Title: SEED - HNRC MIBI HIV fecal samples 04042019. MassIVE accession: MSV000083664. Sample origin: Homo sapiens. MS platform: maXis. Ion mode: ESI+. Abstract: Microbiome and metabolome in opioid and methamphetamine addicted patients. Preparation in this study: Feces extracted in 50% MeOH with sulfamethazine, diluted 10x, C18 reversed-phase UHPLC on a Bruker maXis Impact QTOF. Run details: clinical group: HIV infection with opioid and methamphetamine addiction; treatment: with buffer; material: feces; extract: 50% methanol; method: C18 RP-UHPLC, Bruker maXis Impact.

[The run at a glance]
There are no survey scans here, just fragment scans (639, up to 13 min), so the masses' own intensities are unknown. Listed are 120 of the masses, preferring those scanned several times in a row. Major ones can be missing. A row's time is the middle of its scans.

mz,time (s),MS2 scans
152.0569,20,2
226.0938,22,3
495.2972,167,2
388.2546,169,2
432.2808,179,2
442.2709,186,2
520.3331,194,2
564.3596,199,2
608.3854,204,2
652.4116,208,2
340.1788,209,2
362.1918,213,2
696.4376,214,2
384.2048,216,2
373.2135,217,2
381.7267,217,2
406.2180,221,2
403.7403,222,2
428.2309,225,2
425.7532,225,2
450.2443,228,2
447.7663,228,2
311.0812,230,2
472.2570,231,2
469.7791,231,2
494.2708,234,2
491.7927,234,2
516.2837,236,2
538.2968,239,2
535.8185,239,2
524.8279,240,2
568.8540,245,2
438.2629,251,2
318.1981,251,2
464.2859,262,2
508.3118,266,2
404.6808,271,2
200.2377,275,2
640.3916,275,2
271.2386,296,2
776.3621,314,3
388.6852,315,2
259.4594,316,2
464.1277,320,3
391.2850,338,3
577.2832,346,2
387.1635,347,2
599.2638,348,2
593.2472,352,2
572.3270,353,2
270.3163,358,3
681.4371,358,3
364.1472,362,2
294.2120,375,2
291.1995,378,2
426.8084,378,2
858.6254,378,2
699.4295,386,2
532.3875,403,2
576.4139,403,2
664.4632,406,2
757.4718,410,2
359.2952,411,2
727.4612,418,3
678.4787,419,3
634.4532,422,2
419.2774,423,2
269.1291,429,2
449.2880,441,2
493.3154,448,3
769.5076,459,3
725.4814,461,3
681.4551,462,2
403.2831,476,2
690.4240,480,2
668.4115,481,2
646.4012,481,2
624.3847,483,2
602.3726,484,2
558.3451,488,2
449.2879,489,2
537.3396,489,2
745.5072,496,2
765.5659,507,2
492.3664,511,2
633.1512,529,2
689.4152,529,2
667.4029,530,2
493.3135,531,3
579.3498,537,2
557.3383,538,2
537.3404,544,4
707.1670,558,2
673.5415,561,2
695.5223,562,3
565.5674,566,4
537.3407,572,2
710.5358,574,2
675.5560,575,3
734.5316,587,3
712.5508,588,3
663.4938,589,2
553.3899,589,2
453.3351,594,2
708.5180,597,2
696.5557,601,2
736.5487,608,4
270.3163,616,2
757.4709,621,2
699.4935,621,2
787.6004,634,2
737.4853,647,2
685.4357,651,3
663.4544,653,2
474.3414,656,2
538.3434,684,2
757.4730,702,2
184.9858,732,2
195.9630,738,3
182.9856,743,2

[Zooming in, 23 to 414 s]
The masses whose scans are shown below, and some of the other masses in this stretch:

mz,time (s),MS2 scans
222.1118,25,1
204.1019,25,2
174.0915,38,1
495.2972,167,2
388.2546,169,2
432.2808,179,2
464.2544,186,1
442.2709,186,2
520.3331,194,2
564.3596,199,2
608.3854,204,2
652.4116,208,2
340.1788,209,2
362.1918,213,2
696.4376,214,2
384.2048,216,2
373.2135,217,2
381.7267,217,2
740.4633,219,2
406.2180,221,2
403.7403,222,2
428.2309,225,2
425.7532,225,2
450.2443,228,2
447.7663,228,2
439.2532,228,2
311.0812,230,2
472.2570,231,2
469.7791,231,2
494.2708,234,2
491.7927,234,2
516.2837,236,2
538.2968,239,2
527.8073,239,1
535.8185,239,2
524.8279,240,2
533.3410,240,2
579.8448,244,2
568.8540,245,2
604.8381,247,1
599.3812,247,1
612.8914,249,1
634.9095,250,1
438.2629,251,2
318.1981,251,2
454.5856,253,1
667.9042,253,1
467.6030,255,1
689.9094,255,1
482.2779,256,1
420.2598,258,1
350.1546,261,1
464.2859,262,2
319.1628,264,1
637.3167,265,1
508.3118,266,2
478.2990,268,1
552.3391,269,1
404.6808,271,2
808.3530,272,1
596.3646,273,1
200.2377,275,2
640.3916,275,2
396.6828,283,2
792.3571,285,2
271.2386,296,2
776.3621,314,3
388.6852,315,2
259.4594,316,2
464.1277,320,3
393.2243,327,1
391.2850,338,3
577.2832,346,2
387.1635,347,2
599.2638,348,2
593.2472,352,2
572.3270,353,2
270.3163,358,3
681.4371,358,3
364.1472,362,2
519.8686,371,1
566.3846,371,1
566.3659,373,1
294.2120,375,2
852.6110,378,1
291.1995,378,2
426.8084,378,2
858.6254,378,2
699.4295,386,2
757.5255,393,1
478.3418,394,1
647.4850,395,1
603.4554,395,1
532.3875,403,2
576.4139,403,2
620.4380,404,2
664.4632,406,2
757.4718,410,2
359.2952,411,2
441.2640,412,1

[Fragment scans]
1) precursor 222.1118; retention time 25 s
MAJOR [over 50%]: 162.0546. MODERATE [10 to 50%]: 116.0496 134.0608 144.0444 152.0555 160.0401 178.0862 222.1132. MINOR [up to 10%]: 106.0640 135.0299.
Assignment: Ion C12H16NO3+, likely [M+H]+ of C12H15NO3; structure open. This scan alone may not settle the call.
Peak formulas, by exact mass: m/z 116.0496 C8H6N+ | m/z 134.0608 C8H8NO+ | m/z 144.0444 C9H6NO+ | m/z 160.0401 C9H6NO2+ | m/z 162.0546 C9H8NO2+ | m/z 178.0862 C10H12NO2+ | m/z 222.1132 C12H16NO3+ precursor

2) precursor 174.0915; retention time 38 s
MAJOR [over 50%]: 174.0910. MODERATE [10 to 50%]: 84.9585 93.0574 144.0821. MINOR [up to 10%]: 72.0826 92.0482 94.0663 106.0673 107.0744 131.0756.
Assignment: Best ion formula, uncertain: C11H12NO+. This spectrum alone may not be enough to confirm it.

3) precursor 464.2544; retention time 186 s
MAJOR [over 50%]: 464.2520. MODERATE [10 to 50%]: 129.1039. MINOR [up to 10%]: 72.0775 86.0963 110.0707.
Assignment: Best ion formula, uncertain: C25H35N3NaO4+. Another ion of the same compound would help confirm this.

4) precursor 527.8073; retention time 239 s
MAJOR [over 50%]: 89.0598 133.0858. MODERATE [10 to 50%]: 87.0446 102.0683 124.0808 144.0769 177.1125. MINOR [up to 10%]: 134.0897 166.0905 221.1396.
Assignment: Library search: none. No confident formula. By mass alone: 144.0769 C5H10N3O2+, 133.0858 C6H13O3+, 89.0598 C4H9O2+, 87.0446 C4H7O2+.

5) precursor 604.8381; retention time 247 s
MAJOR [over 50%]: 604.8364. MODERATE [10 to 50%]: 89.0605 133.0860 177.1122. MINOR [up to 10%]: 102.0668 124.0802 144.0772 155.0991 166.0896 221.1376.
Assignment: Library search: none. No confident formula. By mass alone: 144.0772 C5H10N3O2+, 133.0860 C6H13O3+, 89.0605 C4H9O2+.

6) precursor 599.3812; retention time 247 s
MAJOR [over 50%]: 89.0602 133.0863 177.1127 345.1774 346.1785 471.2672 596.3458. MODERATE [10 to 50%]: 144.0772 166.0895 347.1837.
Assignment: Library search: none. No confident formula. By mass alone: 144.0772 C5H10N3O2+, 133.0863 C6H13O3+, 89.0602 C4H9O2+.

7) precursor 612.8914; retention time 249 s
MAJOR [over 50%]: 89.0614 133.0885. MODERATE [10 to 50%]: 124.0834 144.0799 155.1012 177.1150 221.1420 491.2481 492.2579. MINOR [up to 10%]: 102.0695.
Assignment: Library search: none. No confident formula.

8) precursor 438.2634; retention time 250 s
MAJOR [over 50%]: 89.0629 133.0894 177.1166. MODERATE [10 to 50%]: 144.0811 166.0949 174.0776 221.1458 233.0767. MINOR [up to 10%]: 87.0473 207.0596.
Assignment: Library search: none. No confident formula. By mass alone: 174.0776 C8H8N5+, 144.0811 C10H10N+.

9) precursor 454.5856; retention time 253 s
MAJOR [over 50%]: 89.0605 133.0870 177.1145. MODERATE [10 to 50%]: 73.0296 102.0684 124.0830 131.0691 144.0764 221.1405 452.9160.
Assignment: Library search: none. No confident formula. By mass alone: 144.0764 C5H10N3O2+, 89.0605 C4H9O2+.

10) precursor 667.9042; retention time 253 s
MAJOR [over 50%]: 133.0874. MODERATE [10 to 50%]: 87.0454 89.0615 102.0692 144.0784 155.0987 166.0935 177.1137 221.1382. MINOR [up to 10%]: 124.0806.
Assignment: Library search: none. No confident formula.

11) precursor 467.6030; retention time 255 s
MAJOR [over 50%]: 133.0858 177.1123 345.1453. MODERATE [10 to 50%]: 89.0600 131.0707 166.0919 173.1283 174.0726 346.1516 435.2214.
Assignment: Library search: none. No confident formula. By mass alone: 133.0858 C6H13O3+, 131.0707 C6H11O3+, 89.0600 C4H9O2+.

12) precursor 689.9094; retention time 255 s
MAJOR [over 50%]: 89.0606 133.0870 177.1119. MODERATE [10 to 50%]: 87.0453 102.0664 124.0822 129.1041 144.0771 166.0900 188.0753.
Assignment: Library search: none. No confident formula. By mass alone: 144.0771 C5H10N3O2+, 102.0664 C3H8N3O+.

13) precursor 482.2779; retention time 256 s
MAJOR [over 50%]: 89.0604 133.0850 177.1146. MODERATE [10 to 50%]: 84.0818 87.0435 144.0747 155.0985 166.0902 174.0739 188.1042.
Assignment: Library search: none. No confident formula. By mass alone: 89.0604 C4H9O2+, 87.0435 C4H7O2+.

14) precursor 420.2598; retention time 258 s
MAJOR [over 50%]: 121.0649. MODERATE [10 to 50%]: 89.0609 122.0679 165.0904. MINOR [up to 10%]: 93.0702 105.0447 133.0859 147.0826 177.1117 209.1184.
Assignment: Likely OCCOCCOCCOCCOCCOCCOCCOc1ccccc1 (C20H34O8, [M+NH4]+). Likely class: Phenol ethers.
Candidates for C20H34O8 [M+NH4]+, with the chance of each: OCCOCCOCCOCCOCCOCCOCCOc1ccccc1 77% | other 23%
Peak formulas, by exact mass: m/z 93.0702 C7H9+ | m/z 121.0649 C8H9O+ (*CCOc1ccccc1) | m/z 133.0859 C6H13O3+ (*CCOCCOCCO) | m/z 165.0904 C10H13O2+ (*CCOCCOc1ccccc1) | m/z 177.1117 C8H17O4+ (*CCOCCOCCOCCO) | m/z 209.1184 C12H17O3+ (*CCOCCOCCOc1ccccc1)

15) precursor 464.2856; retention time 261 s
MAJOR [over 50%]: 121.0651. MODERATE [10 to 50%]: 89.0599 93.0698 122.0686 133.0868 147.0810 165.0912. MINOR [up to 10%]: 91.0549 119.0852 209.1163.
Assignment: Tentatively OCCOCCOCCOCCOCCOCCOCCOCCOc1ccccc1 (C22H38O9, [M+NH4]+). Likely class: Phenol ethers.
Candidates for C22H38O9 [M+NH4]+, with the chance of each: OCCOCCOCCOCCOCCOCCOCCOCCOc1ccccc1 67% | other 33%
Peak formulas, by exact mass: m/z 89.0599 C4H9O2+ | m/z 91.0549 C7H7+ | m/z 93.0698 C7H9+ | m/z 119.0852 C9H11+ | m/z 121.0651 C8H9O+ | m/z 133.0868 C6H13O3+ | m/z 147.0810 C10H11O+ | m/z 165.0912 C10H13O2+

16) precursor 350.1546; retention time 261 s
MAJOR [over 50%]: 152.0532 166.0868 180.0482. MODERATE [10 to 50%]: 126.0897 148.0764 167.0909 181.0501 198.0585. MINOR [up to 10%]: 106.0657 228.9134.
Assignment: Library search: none. Formula candidates: C17H24N3O3S+ 0.12. By mass alone: 166.0868 C9H12NO2+, 106.0657 C7H8N+.

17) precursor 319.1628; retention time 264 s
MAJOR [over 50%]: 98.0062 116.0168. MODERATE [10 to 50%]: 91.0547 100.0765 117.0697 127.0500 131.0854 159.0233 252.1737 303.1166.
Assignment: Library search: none. No confident formula. By mass alone: 131.0854 C10H11+, 127.0500 C5H7N2O2+, 117.0697 C9H9+, 91.0547 C7H7+.

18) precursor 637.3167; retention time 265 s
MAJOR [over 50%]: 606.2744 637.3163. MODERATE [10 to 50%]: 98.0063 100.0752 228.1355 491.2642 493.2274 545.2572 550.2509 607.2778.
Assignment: Likely CNC(=O)NC(CCN1CCOCC1)C(=O)NC(CCC(Cc1ccccc1)NC(=O)OCc1cncs1)Cc1ccccc1 (C33H44N6O5S, [M+H]+). Likely class: Carboxylic acids and derivatives.
Candidates for C33H44N6O5S [M+H]+, with the chance of each: CNC(=O)NC(CCN1CCOCC1)C(=O)NC(CCC(Cc1ccccc1)NC(=O)OCc1cncs1)Cc1ccccc1 79% | other 21%
Peak formulas, by exact mass: m/z 98.0063 C4H4NS+ (*Cc1cncs1) | m/z 100.0752 C5H10NO+ methylene-morpholinium | m/z 493.2274 C27H33N4O3S+ | m/z 545.2572 C31H37N4O3S+ | m/z 606.2744 C32H40N5O5S+ | m/z 637.3163 C33H45N6O5S+ precursor

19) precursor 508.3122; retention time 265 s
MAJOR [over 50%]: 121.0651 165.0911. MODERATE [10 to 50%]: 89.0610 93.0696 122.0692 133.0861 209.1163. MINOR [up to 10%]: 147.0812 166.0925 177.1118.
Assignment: Likely OCCOCCOCCOCCOCCOCCOCCOCCOCCOc1ccccc1 (C24H42O10, [M+NH4]+). Likely class: Phenol ethers.
Candidates for C24H42O10 [M+NH4]+, with the chance of each: OCCOCCOCCOCCOCCOCCOCCOCCOCCOc1ccccc1 75% | other 25%
Peak formulas, by exact mass: m/z 93.0696 C7H9+ | m/z 121.0651 C8H9O+ (*CCOc1ccccc1) | m/z 133.0861 C6H13O3+ (*CCOCCOCCO) | m/z 147.0812 C10H11O+ | m/z 165.0911 C10H13O2+ (*CCOCCOc1ccccc1) | m/z 177.1118 C8H17O4+ (*CCOCCOCCOCCO)

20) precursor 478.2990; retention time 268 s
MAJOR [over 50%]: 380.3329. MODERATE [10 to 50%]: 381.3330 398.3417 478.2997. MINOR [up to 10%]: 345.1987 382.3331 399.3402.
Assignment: Best ion formula, uncertain: C27H44NO4S+. Likely class: Steroids and steroid derivatives.
Peak formulas, by exact mass: m/z 380.3329 C27H42N+ | m/z 398.3417 C27H44NO+ | m/z 478.2997 C27H44NO4S+ precursor

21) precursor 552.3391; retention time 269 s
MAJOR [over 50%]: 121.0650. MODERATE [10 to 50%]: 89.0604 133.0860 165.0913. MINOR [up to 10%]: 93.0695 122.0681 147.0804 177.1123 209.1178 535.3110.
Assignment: Likely OCCOCCOCCOCCOCCOCCOCCOCCOCCOCCOc1ccccc1 (C26H46O11, [M+NH4]+). Likely class: Phenol ethers.
Candidates for C26H46O11 [M+NH4]+, with the chance of each: OCCOCCOCCOCCOCCOCCOCCOCCOCCOCCOc1ccccc1 73% | other 27%
Peak formulas, by exact mass: m/z 89.0604 C4H9O2+ (*CCOCCO) | m/z 93.0695 C7H9+ | m/z 121.0650 C8H9O+ (*CCOc1ccccc1) | m/z 133.0860 C6H13O3+ (*CCOCCOCCO) | m/z 147.0804 C10H11O+ | m/z 165.0913 C10H13O2+ (*CCOCCOc1ccccc1) | m/z 177.1123 C8H17O4+ (*CCOCCOCCOCCO) | m/z 209.1178 C12H17O3+ (*CCOCCOCCOc1ccccc1) | m/z 535.3110 C26H47O11+

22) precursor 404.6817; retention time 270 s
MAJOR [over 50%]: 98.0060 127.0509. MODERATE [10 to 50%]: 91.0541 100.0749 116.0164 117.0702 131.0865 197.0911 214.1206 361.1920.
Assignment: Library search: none. No confident formula. By mass alone: 127.0509 C5H7N2O2+, 117.0702 C9H9+, 91.0541 C7H7+.

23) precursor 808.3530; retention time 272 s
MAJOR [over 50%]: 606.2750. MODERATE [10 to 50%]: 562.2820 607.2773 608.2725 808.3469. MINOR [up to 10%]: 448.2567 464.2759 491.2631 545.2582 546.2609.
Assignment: Ion C40H54N7O7S2+, likely [M+H]+ of C40H53N7O7S2; structure open. Likely class: Carboxylic acids and derivatives.
Candidates for C40H53N7O7S2 [M+H]+, with the chance of each: CN(Cc1csc(C(C)(C)OO)n1)C(=O)NC(CCN1CCOCC1)C(=O)NC(CCC(Cc1ccccc1)NC(=O)OCc1cncs1)Cc1ccccc1 (in silico) 8% | CN(Cc1csc(C(C)(O)CO)n1)C(=O)NC(CCN1CCOCC1)C(=O)NC(CCC(Cc1ccccc1)NC(=O)OCc1cncs1)Cc1ccccc1 (in silico) 7% | other 85%

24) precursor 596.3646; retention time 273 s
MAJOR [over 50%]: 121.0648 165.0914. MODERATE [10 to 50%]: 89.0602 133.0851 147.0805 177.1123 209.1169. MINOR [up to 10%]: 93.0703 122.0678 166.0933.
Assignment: Likely OCCOCCOCCOCCOCCOCCOCCOCCOCCOCCOCCOc1ccccc1 (C28H50O12, [M+NH4]+). Likely class: Phenol ethers.
Candidates for C28H50O12 [M+NH4]+, with the chance of each: OCCOCCOCCOCCOCCOCCOCCOCCOCCOCCOCCOc1ccccc1 75% | other 25%
Peak formulas, by exact mass: m/z 89.0602 C4H9O2+ (*CCOCCO) | m/z 93.0703 C7H9+ | m/z 121.0648 C8H9O+ (*CCOc1ccccc1) | m/z 147.0805 C10H11O+ | m/z 165.0914 C10H13O2+ (*CCOCCOc1ccccc1) | m/z 177.1123 C8H17O4+ (*CCOCCOCCOCCO) | m/z 209.1169 C12H17O3+ (*CCOCCOCCOc1ccccc1)

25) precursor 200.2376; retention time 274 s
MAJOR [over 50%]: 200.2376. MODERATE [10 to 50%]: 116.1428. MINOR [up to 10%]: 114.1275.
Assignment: Composition C13H30N+; not identified further. Likely class: Organonitrogen compounds.
Peak formulas, by exact mass: m/z 114.1275 C7H16N+ | m/z 116.1428 C7H18N+ | m/z 200.2376 C13H30N+ precursor

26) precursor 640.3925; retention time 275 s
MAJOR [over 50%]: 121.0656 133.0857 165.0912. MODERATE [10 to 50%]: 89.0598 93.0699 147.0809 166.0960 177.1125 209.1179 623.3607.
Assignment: Likely OCCOCCOCCOCCOCCOCCOCCOCCOCCOCCOCCOCCOc1ccccc1 (C30H54O13, [M+NH4]+). Likely class: Phenol ethers.
Candidates for C30H54O13 [M+NH4]+, with the chance of each: OCCOCCOCCOCCOCCOCCOCCOCCOCCOCCOCCOCCOc1ccccc1 74% | other 26%
Peak formulas, by exact mass: m/z 89.0598 C4H9O2+ (*CCOCCO) | m/z 93.0699 C7H9+ | m/z 121.0656 C8H9O+ (*CCOc1ccccc1) | m/z 133.0857 C6H13O3+ (*CCOCCOCCO) | m/z 147.0809 C10H11O+ | m/z 165.0912 C10H13O2+ (*CCOCCOc1ccccc1) | m/z 177.1125 C8H17O4+ (*CCOCCOCCOCCO) | m/z 209.1179 C12H17O3+ (*CCOCCOCCOc1ccccc1)

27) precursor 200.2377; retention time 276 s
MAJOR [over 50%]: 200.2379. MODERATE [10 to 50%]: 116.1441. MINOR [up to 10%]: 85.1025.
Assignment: Composition C13H30N+; not identified further. Likely class: Organonitrogen compounds.
Peak formulas, by exact mass: m/z 116.1441 C7H18N+ | m/z 200.2379 C13H30N+ precursor

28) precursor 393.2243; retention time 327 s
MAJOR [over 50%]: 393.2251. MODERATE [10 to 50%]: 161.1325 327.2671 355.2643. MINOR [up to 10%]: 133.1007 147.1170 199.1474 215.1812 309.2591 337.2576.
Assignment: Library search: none. No confident formula. By mass alone: 161.1325 C12H17+, 147.1170 C11H15+, 133.1007 C10H13+.

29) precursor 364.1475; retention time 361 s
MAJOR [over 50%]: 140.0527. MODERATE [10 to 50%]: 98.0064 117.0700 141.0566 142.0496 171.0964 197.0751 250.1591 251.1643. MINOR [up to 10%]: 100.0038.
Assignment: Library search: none. No confident formula. By mass alone: 142.0496 C6H8NO3+, 117.0700 C9H9+.

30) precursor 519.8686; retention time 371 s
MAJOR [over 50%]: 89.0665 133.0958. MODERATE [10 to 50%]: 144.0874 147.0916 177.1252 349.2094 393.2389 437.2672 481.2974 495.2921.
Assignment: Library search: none. No confident formula. By mass alone: 147.0916 C9H11N2+.

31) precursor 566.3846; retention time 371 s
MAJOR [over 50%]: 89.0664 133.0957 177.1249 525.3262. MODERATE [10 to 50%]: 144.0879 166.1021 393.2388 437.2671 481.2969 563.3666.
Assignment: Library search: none. No confident formula.

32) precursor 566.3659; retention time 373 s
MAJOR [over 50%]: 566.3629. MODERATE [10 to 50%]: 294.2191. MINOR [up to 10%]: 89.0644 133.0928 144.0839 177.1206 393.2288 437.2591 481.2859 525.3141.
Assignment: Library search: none. No confident formula.

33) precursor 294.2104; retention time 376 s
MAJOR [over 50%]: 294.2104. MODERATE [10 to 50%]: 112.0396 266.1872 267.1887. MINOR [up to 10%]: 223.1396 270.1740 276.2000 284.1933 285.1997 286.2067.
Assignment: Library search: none. No confident formula. Precursor loses H2O to 276.2000.

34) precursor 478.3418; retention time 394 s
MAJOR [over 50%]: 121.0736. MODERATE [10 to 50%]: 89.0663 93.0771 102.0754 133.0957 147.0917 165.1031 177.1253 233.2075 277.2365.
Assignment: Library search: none. No confident formula. By mass alone: 165.1031 C9H13N2O+, 147.0917 C9H11N2+.

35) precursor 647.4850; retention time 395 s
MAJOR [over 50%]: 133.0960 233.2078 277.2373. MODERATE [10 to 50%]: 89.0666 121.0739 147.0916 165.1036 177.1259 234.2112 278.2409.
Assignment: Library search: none. No confident formula. By mass alone: 147.0916 C9H11N2+.

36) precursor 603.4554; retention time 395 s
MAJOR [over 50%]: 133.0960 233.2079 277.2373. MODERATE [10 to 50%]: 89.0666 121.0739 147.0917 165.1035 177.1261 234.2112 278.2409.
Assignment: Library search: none. No confident formula. By mass alone: 147.0917 C9H11N2+.

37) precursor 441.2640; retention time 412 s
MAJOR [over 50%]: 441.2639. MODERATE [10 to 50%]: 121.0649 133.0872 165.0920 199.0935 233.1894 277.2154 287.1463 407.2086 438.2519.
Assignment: Best ion formula, uncertain: C27H37O5+.

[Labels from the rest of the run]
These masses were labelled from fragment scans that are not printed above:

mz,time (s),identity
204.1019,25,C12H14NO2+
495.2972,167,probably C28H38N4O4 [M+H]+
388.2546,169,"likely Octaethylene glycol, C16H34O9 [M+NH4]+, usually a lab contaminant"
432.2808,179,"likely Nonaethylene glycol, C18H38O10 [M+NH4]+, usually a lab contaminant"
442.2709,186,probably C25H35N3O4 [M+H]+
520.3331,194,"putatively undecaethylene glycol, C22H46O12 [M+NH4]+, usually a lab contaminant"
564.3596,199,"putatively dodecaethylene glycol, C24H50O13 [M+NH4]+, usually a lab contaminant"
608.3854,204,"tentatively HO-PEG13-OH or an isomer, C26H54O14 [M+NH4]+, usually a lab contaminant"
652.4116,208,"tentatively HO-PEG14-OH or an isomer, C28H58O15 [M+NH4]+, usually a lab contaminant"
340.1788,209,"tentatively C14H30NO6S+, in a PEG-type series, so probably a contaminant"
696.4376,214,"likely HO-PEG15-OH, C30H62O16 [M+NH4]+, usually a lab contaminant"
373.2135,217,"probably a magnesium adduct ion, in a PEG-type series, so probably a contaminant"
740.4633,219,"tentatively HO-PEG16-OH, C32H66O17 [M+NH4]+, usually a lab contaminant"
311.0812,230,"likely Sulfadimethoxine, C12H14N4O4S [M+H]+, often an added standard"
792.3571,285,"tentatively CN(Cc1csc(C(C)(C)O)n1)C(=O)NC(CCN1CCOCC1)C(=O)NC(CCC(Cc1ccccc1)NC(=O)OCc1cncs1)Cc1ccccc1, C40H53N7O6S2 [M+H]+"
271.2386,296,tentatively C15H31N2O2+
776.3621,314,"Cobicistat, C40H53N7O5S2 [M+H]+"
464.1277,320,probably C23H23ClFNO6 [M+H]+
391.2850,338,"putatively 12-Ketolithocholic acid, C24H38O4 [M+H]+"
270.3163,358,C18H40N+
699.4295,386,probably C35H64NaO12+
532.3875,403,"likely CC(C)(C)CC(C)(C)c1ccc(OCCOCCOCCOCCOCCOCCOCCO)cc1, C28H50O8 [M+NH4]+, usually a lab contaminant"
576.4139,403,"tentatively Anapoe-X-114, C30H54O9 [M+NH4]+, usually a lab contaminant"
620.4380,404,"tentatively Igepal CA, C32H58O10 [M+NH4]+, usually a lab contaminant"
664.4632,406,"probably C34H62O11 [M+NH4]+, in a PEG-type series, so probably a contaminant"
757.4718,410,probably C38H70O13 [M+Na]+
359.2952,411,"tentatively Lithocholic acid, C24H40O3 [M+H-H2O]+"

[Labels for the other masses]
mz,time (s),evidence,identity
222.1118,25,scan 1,probably C12H15NO3 [M+H]+
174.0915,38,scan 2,tentatively C11H12NO+
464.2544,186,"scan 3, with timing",probably [M+Na]+ of the molecule that gives 442.2709 (C25H35N3O4)
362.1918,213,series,"probably an ethoxylated polymer, in a series with steps of C2H4O"
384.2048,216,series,"probably an ethoxylated polymer, in a series with steps of C2H4O"
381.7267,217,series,"probably an ethoxylated polymer, in a series with steps of C2H4O"
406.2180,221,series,"probably an ethoxylated polymer, in a series with steps of C2H4O"
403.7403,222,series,"probably an ethoxylated polymer, in a series with steps of C2H4O"
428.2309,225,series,"probably an ethoxylated polymer, in a series with steps of C2H4O"
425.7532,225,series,"probably an ethoxylated polymer, in a series with steps of C2H4O"
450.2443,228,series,"probably an ethoxylated polymer, in a series with steps of C2H4O"
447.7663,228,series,"probably an ethoxylated polymer, in a series with steps of C2H4O"
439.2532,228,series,"probably an ethoxylated polymer, in a series with steps of C2H4O"
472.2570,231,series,"probably an ethoxylated polymer, in a series with steps of C2H4O"
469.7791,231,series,"probably an ethoxylated polymer, in a series with steps of C2H4O"
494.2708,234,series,"probably an ethoxylated polymer, in a series with steps of C2H4O"
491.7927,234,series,"probably an ethoxylated polymer, in a series with steps of C2H4O"
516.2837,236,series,"probably an ethoxylated polymer, in a series with steps of C2H4O"
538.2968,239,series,"probably an ethoxylated polymer, in a series with steps of C2H4O"
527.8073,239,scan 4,no label
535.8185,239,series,"probably an ethoxylated polymer, in a series with steps of C2H4O"
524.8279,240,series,"probably an ethoxylated polymer, in a series with steps of C2H4O"
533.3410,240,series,"probably an ethoxylated polymer, in a series with steps of C2H4O"
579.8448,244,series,"probably an ethoxylated polymer, in a series with steps of C2H4O"
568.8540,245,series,"probably an ethoxylated polymer, in a series with steps of C2H4O"
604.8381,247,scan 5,no label
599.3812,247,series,"probably an ethoxylated polymer, in a series with steps of C2H4O"
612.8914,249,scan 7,no label
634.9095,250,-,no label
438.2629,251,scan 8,no label
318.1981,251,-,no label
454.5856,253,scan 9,no label
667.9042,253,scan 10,no label
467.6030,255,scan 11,no label
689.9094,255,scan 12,no label
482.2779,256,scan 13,no label
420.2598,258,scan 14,"likely OCCOCCOCCOCCOCCOCCOCCOc1ccccc1, C20H34O8 [M+NH4]+, usually a lab contaminant"
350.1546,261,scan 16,no label
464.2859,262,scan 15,"tentatively OCCOCCOCCOCCOCCOCCOCCOCCOc1ccccc1, C22H38O9 [M+NH4]+, usually a lab contaminant"
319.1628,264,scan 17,no label
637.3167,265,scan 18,"likely CNC(=O)NC(CCN1CCOCC1)C(=O)NC(CCC(Cc1ccccc1)NC(=O)OCc1cncs1)Cc1ccccc1, C33H44N6O5S [M+H]+"
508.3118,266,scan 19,"likely OCCOCCOCCOCCOCCOCCOCCOCCOCCOc1ccccc1, C24H42O10 [M+NH4]+, usually a lab contaminant"
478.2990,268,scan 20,tentatively C27H44NO4S+
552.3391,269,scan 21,"likely OCCOCCOCCOCCOCCOCCOCCOCCOCCOCCOc1ccccc1, C26H46O11 [M+NH4]+, usually a lab contaminant"
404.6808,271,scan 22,no label
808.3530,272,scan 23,probably C40H53N7O7S2 [M+H]+
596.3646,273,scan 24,"likely OCCOCCOCCOCCOCCOCCOCCOCCOCCOCCOCCOc1ccccc1, C28H50O12 [M+NH4]+, usually a lab contaminant"
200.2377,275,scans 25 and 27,C13H30N+
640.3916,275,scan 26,"likely OCCOCCOCCOCCOCCOCCOCCOCCOCCOCCOCCOCCOc1ccccc1, C30H54O13 [M+NH4]+, usually a lab contaminant"
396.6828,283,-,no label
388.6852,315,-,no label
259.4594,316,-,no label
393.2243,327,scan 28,no label
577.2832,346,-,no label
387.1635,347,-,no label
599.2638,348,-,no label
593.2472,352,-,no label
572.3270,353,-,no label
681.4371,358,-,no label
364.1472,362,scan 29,no label
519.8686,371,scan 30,no label
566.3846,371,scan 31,no label
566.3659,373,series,"probably an ethoxylated polymer, in a series with steps of C2H4O"
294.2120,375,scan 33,no label
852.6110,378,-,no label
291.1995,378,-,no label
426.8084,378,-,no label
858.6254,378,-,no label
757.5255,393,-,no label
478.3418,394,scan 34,no label
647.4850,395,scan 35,no label
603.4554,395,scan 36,no label
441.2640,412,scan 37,tentatively C27H37O5+

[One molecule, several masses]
- At 186 s, 2 masses probably come from one molecule, C25H35N3O4: 442.2709 [M+H]+ and 464.2544 [M+Na]+.